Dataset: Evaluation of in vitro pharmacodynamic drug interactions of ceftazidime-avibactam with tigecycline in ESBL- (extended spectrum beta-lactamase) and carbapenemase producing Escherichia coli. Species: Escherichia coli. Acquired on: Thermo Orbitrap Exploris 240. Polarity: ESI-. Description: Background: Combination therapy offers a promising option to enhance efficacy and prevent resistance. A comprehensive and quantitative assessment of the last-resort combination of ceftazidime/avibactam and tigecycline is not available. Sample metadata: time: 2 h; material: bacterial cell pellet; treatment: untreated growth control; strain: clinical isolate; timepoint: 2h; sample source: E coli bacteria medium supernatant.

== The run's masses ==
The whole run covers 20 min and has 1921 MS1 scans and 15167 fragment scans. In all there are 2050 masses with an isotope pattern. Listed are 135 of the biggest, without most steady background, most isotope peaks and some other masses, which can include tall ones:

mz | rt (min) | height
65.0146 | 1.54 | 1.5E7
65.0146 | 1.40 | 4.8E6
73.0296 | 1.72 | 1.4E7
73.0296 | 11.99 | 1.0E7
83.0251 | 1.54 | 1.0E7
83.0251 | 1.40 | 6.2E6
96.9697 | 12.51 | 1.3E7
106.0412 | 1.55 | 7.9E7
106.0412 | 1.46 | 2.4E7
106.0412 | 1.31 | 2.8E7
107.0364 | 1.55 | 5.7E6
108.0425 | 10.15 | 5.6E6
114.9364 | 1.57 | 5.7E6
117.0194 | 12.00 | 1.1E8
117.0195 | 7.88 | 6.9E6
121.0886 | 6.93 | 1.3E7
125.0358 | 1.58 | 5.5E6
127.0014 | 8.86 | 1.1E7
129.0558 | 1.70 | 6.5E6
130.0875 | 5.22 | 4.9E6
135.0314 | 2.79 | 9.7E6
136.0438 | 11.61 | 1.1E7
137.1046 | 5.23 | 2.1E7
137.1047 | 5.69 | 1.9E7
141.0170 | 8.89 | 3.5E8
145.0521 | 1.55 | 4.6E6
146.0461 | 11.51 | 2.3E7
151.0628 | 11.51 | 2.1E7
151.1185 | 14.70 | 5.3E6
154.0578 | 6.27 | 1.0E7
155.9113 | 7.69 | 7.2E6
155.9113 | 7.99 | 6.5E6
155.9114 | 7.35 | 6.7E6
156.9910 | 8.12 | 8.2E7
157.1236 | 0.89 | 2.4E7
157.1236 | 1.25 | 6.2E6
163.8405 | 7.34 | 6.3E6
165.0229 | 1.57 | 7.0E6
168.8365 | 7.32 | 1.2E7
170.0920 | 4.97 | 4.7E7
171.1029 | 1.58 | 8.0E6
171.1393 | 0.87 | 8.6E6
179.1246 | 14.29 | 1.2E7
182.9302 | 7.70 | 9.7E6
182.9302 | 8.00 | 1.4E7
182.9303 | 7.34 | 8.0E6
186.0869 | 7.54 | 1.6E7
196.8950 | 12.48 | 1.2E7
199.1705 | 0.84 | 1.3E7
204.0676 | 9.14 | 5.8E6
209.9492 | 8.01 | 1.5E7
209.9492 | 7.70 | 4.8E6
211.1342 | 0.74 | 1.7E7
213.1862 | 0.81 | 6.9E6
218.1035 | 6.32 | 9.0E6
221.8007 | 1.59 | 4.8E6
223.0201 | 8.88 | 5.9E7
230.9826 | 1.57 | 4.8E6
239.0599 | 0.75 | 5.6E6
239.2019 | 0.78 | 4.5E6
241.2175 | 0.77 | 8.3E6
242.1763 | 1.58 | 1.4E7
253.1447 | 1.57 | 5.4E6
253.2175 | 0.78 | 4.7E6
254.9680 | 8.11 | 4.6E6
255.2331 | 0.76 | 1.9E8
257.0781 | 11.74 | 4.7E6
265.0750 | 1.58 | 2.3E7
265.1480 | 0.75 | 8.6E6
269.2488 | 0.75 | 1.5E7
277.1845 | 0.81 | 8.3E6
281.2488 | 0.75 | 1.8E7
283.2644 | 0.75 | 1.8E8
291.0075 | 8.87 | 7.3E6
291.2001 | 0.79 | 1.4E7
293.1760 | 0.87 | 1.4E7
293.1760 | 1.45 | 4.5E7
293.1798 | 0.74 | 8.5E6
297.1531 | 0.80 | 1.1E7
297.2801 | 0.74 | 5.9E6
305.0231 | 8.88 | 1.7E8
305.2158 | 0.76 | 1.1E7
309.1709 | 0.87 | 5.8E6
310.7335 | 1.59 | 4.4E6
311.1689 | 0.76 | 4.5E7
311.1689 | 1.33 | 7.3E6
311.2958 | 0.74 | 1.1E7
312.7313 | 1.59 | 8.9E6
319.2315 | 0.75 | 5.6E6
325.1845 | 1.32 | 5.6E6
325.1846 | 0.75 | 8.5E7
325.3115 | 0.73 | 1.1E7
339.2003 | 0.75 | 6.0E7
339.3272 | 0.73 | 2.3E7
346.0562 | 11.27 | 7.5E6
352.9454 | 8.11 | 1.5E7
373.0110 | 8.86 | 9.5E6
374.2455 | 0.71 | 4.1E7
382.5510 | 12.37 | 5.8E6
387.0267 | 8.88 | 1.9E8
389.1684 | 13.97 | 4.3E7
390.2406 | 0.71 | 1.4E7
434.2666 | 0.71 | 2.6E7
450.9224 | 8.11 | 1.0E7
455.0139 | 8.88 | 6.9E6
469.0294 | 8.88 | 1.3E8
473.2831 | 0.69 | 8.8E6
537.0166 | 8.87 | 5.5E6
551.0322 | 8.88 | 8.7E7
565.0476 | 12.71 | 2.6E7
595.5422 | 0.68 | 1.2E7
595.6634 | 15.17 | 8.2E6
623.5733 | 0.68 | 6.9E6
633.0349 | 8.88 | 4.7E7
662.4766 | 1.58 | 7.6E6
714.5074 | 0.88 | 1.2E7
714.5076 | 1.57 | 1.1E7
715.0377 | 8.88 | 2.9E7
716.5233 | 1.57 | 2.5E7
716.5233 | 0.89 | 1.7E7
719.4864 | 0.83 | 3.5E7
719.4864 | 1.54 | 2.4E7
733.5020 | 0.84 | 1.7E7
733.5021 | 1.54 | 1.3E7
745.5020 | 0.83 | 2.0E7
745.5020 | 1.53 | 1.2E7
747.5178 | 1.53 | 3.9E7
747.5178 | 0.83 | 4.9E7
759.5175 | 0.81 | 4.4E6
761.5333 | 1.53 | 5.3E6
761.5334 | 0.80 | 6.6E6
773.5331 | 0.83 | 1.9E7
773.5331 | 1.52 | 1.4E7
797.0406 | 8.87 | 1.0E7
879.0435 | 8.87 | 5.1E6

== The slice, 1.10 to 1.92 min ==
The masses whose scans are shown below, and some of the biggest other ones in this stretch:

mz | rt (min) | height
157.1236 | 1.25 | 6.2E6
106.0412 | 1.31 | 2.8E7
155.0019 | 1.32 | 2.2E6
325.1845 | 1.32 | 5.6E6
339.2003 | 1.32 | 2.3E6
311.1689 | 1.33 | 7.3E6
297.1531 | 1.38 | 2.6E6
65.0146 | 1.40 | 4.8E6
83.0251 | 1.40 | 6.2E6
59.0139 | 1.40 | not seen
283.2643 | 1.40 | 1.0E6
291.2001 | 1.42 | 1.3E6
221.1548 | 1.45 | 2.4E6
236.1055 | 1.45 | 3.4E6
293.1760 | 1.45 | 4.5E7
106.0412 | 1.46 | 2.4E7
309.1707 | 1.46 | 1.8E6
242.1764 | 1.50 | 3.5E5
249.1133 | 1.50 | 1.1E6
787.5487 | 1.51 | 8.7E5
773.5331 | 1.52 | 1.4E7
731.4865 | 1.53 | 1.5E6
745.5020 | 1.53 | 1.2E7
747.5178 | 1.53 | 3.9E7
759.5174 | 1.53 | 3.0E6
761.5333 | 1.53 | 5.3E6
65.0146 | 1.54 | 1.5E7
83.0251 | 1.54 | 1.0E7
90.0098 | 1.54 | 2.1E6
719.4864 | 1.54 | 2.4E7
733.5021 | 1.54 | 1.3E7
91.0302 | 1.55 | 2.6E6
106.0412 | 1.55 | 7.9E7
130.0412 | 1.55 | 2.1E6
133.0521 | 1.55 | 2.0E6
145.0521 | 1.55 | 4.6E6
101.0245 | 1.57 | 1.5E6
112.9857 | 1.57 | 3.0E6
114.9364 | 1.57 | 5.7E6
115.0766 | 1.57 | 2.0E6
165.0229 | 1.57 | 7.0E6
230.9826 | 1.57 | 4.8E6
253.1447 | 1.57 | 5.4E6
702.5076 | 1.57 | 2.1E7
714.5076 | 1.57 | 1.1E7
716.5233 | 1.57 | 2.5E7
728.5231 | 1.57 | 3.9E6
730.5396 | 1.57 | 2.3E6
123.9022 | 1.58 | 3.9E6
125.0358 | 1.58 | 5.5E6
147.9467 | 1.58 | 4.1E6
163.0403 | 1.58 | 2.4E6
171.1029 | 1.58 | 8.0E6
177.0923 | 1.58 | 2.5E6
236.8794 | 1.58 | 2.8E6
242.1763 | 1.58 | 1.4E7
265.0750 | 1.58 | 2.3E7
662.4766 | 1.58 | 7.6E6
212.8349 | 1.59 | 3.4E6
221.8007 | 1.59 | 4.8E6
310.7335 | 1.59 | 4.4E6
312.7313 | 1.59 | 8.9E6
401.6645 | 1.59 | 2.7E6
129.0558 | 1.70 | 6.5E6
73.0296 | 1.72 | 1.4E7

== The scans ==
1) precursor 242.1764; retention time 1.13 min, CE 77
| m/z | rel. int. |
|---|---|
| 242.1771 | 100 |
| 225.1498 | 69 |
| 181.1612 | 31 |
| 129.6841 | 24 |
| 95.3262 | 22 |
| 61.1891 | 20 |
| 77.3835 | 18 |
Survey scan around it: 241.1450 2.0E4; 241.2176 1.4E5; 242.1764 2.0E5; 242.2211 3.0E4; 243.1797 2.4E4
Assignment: Ion C13H24NO3-, likely [M-H]- of C13H25NO3; structure open.

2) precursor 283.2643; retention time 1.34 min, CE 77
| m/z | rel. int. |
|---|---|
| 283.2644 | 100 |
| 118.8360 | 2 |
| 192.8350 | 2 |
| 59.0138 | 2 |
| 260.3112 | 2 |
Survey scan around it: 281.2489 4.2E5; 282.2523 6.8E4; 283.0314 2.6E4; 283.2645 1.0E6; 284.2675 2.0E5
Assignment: Ion C18H35O2-, likely [M-H]- of C18H36O2; structure open.

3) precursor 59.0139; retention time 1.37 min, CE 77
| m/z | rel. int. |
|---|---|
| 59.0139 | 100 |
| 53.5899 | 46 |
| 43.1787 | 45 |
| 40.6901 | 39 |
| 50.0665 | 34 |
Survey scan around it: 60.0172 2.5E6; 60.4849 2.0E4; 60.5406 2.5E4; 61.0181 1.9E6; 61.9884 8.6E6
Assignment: Ion formula C2H3O2-; adduct and structure open. A better scan would help confirm this. Some main peaks are unassigned, so the spectrum may be mixed.

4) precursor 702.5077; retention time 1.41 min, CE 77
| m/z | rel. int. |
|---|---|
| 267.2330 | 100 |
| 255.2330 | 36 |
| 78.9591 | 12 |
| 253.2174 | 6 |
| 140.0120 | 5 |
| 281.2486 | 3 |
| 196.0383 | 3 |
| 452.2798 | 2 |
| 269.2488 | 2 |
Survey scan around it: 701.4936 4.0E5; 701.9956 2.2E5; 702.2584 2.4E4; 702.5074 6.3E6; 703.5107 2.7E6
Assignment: PE 16:0_17:1, C38H74NO8P, [M-H]-; phosphatidylethanolamine by its class-specific fragments. Chain lengths come from the fragments; sn-positions and double-bond positions are open.
Peaks: 267.2330 = C17H31O2- | 255.2330 = C16H31O2- | 253.2174 = C16H29O2- | 140.0120 = C2H7NO4P- | 78.9591 = O3P-

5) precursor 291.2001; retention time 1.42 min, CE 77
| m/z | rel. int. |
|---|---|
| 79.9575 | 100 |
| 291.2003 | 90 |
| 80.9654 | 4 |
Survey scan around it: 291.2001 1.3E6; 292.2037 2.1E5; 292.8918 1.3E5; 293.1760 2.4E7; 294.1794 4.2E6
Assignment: Ion C15H31O3S-, likely [M-H]- of C15H32O3S; structure open. Estimated probability 0.79.
Peaks: 291.2003 = C15H31O3S- precursor | 80.9654 = HO3S-
Structure candidates for C15H32O3S [M-H]-, most likely first: pentadecane-1-sulfonic acid, CCCCCCCCCCCCCCCS(=O)(=O)O (0.48) | 2-methyltetradecane-1-sulfonic acid, CCCCCCCCCCCCC(C)CS(=O)(=O)O (0.03) | 13-methyltetradecane-1-sulfonic acid, CC(C)CCCCCCCCCCCCS(=O)(=O)O (0.03) | something else (0.46)

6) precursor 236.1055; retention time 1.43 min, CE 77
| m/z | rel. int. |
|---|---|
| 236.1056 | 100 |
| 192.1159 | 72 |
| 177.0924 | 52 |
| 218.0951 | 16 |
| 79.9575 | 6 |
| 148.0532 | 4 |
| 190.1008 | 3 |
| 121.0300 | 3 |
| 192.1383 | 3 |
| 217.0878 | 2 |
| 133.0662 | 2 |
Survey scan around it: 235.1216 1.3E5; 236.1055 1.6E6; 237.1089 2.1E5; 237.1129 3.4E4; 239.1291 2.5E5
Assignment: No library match. Formula candidates: C9H19NO4P- 0.15. Neutral losses: H2O to 218.0951, CO2 to 192.1159.

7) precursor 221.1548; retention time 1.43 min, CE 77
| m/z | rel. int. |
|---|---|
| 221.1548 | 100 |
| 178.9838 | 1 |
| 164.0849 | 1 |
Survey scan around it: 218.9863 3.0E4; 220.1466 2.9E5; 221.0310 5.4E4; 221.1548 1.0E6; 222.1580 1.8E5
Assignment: Ion formula C14H21O2-; adduct and structure open. Possibly formed in the source.

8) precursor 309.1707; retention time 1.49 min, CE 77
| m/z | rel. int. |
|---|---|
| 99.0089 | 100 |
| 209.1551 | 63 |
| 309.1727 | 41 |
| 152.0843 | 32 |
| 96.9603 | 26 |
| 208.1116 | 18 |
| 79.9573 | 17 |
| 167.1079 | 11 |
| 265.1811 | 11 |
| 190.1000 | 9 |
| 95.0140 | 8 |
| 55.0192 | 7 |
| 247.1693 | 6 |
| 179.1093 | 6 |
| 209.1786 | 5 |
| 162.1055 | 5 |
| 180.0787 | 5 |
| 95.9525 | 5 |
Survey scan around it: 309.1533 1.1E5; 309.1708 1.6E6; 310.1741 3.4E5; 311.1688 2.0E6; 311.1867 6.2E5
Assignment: Ion formula C17H25O5-; adduct and structure open. Estimated probability 1.00.
Peaks: 309.1727 = C17H25O5- precursor | 265.1811 = C16H25O3- (loss of CO2) | 209.1551 = C13H21O2- | 208.1116 = C12H16O3-• | 167.1079 = C10H15O2- | 152.0843 = C9H12O2-• | 99.0089 = C4H3O3- | 95.0140 = C5H3O2- | 55.0192 = C3H3O-

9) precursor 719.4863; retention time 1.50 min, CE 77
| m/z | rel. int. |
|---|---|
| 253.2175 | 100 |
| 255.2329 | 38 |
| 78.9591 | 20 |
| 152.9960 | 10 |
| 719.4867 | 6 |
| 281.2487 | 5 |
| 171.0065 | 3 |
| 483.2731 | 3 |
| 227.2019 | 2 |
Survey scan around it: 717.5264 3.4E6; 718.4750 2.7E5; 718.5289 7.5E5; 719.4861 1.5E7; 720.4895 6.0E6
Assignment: The fragments point to phosphatidylglycerol (or its isomer BMP): PG 16:0_16:1, C38H73O10P, [M-H]-.
Peaks: 719.4867 = C38H72O10P- precursor | 281.2487 = C18H33O2- | 255.2329 = C16H31O2- | 253.2175 = C16H29O2- | 152.9960 = C3H6O5P- | 78.9591 = O3P-

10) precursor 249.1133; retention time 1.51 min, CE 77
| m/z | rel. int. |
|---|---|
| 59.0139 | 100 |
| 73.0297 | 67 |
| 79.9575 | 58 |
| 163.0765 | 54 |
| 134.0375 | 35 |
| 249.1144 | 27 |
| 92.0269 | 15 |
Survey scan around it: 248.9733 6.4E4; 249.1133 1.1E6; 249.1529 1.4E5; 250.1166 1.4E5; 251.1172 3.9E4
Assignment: Ion C14H17O4-, likely [M-H]- of C14H18O4; structure open. Estimated probability 0.74.
Peaks: 249.1144 = C14H17O4- precursor | 163.0765 = C10H11O2- (loss of C4H6O2) | 134.0375 = C8H6O2-• | 92.0269 = C6H4O-• | 73.0297 = C3H5O2- | 59.0139 = C2H3O2-

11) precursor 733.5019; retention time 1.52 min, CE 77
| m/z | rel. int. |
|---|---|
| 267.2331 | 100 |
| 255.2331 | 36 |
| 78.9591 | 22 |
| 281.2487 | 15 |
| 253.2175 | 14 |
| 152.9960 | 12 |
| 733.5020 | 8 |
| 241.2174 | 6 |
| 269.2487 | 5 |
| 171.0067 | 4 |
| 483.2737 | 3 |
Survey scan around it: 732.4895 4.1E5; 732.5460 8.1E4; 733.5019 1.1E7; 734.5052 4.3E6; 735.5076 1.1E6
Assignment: phosphatidylglycerol (or its isomer BMP); PG 16:0_17:1; C39H75O10P; [M-H]-.
Peaks: 733.5020 = C39H74O10P- precursor | 281.2487 = C18H33O2- | 269.2487 = C17H33O2- | 267.2331 = C17H31O2- | 255.2331 = C16H31O2- | 253.2175 = C16H29O2- | 241.2174 = C15H29O2- | 152.9960 = C3H6O5P- | 78.9591 = O3P-

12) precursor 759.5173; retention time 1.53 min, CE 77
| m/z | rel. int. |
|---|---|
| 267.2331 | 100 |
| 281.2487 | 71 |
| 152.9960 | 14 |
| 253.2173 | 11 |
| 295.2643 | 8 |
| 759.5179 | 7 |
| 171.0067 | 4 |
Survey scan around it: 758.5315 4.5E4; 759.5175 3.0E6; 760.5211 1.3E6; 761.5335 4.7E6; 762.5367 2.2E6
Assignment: Level 3: PG 17:1_18:1 | C41H77O10P | [M-H]-. Double-bond positions are not determined.
Peaks: 759.5179 = C41H76O10P- precursor | 295.2643 = C19H35O2- | 281.2487 = C18H33O2- | 267.2331 = C17H31O2- | 253.2173 = C16H29O2- | 171.0067 = C3H8O6P- | 152.9960 = C3H6O5P-

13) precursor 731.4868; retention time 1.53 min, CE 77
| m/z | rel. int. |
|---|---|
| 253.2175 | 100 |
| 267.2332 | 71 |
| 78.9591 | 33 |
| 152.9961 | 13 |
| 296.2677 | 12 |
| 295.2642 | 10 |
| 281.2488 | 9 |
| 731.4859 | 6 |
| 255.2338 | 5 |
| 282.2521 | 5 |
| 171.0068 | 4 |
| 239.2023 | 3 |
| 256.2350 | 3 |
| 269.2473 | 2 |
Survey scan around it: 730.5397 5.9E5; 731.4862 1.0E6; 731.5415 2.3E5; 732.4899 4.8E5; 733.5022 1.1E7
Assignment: phosphatidylglycerol (or its isomer BMP); PG 16:1_17:1; C39H73O10P; [M-H]-.
Peaks: 731.4859 = C39H72O10P- precursor | 295.2642 = C19H35O2- | 281.2488 = C18H33O2- | 267.2332 = C17H31O2- | 255.2338 = C16H31O2- | 253.2175 = C16H29O2- | 152.9961 = C3H6O5P- | 78.9591 = O3P-

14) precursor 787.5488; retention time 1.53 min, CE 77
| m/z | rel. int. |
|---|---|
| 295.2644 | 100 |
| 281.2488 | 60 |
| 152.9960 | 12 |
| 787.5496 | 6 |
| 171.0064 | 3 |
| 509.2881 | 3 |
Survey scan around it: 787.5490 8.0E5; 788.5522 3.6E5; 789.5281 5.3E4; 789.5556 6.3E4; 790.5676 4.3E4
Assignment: The fragments point to phosphatidylglycerol (or its isomer BMP): PG 18:1_19:1, C43H81O10P, [M-H]-.
Peaks: 787.5496 = C43H80O10P- precursor | 295.2644 = C19H35O2- | 281.2488 = C18H33O2- | 152.9960 = C3H6O5P-

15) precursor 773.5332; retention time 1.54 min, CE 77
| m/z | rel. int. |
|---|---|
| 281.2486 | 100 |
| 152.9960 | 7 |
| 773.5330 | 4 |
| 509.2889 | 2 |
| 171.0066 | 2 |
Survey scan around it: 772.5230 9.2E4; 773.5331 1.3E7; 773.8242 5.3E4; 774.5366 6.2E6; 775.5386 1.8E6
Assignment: The fragments point to phosphatidylglycerol (or its isomer BMP): PG 18:1_18:1, C42H79O10P, [M-H]-.
Peaks: 773.5330 = C42H78O10P- precursor | 281.2486 = C18H33O2- | 152.9960 = C3H6O5P-

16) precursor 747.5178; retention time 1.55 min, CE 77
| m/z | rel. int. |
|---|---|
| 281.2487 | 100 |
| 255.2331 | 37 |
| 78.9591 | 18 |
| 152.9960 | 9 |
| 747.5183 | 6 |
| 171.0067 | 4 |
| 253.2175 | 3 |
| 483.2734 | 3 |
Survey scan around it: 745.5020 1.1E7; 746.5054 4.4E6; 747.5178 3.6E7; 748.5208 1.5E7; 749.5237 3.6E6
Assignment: Fragments are those of a phosphatidylglycerol (or its isomer BMP). Mass fits PG 16:0_18:1, C40H77O10P, as [M-H]-.
Peaks: 747.5183 = C40H76O10P- precursor | 281.2487 = C18H33O2- | 255.2331 = C16H31O2- | 152.9960 = C3H6O5P- | 78.9591 = O3P-

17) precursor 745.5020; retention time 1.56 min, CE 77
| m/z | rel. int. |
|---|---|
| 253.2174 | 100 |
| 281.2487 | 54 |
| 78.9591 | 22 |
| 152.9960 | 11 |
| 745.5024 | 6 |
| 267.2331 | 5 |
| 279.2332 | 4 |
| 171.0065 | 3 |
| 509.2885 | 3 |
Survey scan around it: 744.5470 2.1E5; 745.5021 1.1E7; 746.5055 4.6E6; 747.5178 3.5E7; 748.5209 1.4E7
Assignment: Lipid: PG 16:1_18:1 (C40H75O10P, [M-H]-). Chain lengths come from the fragments; sn-positions and double-bond positions are open.
Peaks: 745.5024 = C40H74O10P- precursor | 281.2487 = C18H33O2- | 267.2331 = C17H31O2- | 253.2174 = C16H29O2- | 152.9960 = C3H6O5P- | 78.9591 = O3P-

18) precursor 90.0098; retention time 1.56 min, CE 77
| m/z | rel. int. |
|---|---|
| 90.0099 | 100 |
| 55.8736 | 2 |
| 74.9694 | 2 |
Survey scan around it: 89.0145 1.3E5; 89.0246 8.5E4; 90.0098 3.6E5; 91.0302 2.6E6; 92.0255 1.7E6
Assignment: Tentative composition C4N3-. A better scan would help confirm this.

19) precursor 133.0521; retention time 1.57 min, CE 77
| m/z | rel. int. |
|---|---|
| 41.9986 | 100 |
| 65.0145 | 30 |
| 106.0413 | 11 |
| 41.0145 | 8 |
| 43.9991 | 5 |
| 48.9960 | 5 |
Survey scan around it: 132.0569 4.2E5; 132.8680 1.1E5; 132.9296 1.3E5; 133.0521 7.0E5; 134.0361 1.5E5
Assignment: Ion formula C6H5N4-; adduct and structure open. A better scan would help confirm this.

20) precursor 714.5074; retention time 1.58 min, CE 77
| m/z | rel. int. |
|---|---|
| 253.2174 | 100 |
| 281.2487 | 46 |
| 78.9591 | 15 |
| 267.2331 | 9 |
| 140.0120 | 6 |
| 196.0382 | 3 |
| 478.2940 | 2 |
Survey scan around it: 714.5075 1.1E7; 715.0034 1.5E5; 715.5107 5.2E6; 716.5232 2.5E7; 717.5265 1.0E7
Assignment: [M-H]- of PE 16:1_18:1, C39H74NO8P (rule-based lipid annotation).
Peaks: 281.2487 = C18H33O2- | 267.2331 = C17H31O2- | 253.2174 = C16H29O2- | 140.0120 = C2H7NO4P- | 78.9591 = O3P-

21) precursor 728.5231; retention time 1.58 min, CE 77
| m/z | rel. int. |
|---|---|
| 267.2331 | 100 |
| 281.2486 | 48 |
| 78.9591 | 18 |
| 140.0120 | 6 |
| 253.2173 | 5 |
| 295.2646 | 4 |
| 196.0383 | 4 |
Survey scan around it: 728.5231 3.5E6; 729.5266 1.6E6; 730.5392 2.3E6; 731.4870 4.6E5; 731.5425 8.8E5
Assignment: The fragments point to phosphatidylethanolamine: PE 17:1_18:1, C40H76NO8P, [M-H]-.
Peaks: 295.2646 = C19H35O2- | 281.2486 = C18H33O2- | 267.2331 = C17H31O2- | 253.2173 = C16H29O2- | 140.0120 = C2H7NO4P- | 78.9591 = O3P-

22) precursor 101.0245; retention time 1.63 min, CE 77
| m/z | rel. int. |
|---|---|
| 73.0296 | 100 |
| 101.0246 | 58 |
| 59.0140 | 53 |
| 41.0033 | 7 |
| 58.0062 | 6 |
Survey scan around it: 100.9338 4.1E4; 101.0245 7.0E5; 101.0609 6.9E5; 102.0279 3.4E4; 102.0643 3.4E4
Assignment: Ion C4H5O3-, likely [M-H]- of C4H6O3; structure open. Estimated probability 0.87. The spectrum may be mixed.
Peaks: 101.0246 = C4H5O3- precursor | 73.0296 = C3H5O2- (loss of CO) | 59.0140 = C2H3O2- (loss of C2H2O) | 41.0033 = C2HO- (loss of C2H4O2)

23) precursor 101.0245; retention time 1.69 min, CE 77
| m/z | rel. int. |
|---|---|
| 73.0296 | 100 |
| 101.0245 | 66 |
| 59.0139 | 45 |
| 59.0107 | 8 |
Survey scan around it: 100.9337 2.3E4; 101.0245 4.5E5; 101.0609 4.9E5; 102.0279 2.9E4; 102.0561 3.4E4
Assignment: Ion C4H5O3-, likely [M-H]- of C4H6O3; structure open. Estimated probability 0.89. The spectrum may be mixed.
Peaks: 101.0245 = C4H5O3- precursor | 73.0296 = C3H5O2- (loss of CO) | 59.0139 = C2H3O2- (loss of C2H2O)
Structure candidates for C4H6O3 [M-H]-, most likely first: C=C(O)C(=O)CO (in silico) (0.07) | 3-methoxy-2-oxopropanal, COCC(=O)C=O (0.06) | 2-Oxobutyric acid, CCC(=O)C(=O)O (0.06) | something else (0.81)

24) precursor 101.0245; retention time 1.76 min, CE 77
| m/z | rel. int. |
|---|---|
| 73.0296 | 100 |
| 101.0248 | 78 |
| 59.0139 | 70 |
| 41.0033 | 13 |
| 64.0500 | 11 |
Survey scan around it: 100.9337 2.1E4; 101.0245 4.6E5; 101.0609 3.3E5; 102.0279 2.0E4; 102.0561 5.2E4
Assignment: Ion formula C4H5O3-; adduct and structure open. Estimated probability 0.99.
Peaks: 101.0248 = C4H5O3- precursor | 73.0296 = C3H5O2- (loss of CO) | 59.0139 = C2H3O2- (loss of C2H2O) | 41.0033 = C2HO- (loss of C2H4O2)

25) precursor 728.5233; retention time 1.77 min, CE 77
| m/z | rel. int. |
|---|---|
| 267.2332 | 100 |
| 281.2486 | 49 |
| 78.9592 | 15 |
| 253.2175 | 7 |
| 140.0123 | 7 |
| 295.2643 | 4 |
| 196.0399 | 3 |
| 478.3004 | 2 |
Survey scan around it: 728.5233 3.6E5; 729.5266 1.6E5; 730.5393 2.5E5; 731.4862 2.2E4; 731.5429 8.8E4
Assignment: Level 3: PE 17:1_18:1 | C40H76NO8P | [M-H]-.
Peaks: 295.2643 = C19H35O2- | 281.2486 = C18H33O2- | 267.2332 = C17H31O2- | 253.2175 = C16H29O2- | 140.0123 = C2H7NO4P- | 78.9592 = O3P-

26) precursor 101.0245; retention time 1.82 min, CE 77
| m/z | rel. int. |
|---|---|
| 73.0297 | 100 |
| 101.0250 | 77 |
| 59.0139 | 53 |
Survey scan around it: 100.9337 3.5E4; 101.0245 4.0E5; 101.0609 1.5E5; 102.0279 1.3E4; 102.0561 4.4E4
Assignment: Ion C4H5O3-, likely [M-H]- of C4H6O3; structure open. Estimated probability 0.99.
Peaks: 101.0250 = C4H5O3- precursor | 73.0297 = C3H5O2- (loss of CO) | 59.0139 = C2H3O2- (loss of C2H2O)

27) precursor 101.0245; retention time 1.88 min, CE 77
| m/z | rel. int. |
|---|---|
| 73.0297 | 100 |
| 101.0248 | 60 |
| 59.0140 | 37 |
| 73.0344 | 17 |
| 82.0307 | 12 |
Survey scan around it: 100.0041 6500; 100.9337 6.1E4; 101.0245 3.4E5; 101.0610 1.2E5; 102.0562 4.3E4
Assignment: Ion C4H5O3-, likely [M-H]- of C4H6O3; structure open. Estimated probability 0.89.
Peaks: 101.0248 = C4H5O3- precursor | 73.0297 = C3H5O2- (loss of CO) | 59.0140 = C2H3O2- (loss of C2H2O)
Structure candidates for C4H6O3 [M-H]-, most likely first: C=C(O)C(=O)CO (in silico) (0.06) | 2-Oxobutyric acid, CCC(=O)C(=O)O (0.05) | something else (0.89)

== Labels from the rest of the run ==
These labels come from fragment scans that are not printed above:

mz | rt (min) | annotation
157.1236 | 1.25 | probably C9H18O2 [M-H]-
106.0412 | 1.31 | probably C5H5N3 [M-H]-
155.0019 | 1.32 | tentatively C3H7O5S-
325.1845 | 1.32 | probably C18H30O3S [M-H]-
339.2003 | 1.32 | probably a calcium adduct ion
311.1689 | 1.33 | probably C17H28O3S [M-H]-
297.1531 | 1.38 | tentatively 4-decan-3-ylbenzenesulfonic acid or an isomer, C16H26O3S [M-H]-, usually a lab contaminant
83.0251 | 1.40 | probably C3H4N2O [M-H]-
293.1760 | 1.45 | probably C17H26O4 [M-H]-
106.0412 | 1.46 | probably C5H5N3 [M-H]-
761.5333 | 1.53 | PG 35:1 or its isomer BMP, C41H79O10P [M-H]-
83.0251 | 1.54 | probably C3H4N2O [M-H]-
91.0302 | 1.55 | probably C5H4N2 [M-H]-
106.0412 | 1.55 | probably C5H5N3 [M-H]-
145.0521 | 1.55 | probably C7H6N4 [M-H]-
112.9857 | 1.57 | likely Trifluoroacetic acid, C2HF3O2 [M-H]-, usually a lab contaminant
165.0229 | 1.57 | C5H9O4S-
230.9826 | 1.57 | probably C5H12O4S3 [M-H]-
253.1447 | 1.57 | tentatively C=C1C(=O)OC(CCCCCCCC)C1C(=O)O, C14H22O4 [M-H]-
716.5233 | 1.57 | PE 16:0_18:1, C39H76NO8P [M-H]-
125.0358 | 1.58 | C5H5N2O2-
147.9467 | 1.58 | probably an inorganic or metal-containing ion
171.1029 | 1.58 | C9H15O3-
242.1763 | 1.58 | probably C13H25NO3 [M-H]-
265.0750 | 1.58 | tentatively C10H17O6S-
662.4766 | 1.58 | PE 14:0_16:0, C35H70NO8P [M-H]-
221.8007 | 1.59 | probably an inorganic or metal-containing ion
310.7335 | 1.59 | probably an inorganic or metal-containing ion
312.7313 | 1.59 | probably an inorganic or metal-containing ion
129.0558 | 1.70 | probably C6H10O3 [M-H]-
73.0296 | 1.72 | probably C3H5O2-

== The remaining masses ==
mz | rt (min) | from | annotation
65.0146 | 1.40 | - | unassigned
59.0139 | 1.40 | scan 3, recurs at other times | probably C2H3O2- (the spectrum may be mixed) (not in the survey scan, so doubtful) (perhaps background, or a peak's tail)
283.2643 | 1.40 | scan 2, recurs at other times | probably C18H36O2 [M-H]- (perhaps background, or a peak's tail)
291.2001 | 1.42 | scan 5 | probably C15H32O3S [M-H]-
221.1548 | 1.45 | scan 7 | probably C14H21O2-
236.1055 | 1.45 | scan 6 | unassigned
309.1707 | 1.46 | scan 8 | C17H25O5-
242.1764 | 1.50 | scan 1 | probably C13H25NO3 [M-H]-
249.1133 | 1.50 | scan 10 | probably C14H18O4 [M-H]-
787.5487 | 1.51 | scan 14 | PG 18:1_19:1 or its isomer BMP, C43H81O10P [M-H]-
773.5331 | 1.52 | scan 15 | PG 18:1_18:1 or its isomer BMP, C42H79O10P [M-H]-
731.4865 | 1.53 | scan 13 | PG 16:1_17:1 or its isomer BMP, C39H73O10P [M-H]-
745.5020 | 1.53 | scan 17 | PG 16:1_18:1 or its isomer BMP, C40H75O10P [M-H]-
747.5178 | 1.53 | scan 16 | PG 16:0_18:1 or its isomer BMP, C40H77O10P [M-H]-
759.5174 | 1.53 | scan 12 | PG 17:1_18:1 or its isomer BMP, C41H77O10P [M-H]-
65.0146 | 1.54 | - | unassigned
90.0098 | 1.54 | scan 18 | tentatively C4N3-
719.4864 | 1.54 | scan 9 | PG 16:0_16:1 or its isomer BMP, C38H73O10P [M-H]-
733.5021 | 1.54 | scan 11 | PG 16:0_17:1 or its isomer BMP, C39H75O10P [M-H]-
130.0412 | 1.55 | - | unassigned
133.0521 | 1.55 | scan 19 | probably C6H5N4-
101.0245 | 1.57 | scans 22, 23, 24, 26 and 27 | probably C4H6O3 [M-H]- (the spectrum may be mixed)
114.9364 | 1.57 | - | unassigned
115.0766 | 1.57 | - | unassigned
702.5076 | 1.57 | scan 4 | PE 16:0_17:1, C38H74NO8P [M-H]-
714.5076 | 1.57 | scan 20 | PE 16:1_18:1, C39H74NO8P [M-H]-
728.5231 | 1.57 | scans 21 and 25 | PE 17:1_18:1, C40H76NO8P [M-H]-
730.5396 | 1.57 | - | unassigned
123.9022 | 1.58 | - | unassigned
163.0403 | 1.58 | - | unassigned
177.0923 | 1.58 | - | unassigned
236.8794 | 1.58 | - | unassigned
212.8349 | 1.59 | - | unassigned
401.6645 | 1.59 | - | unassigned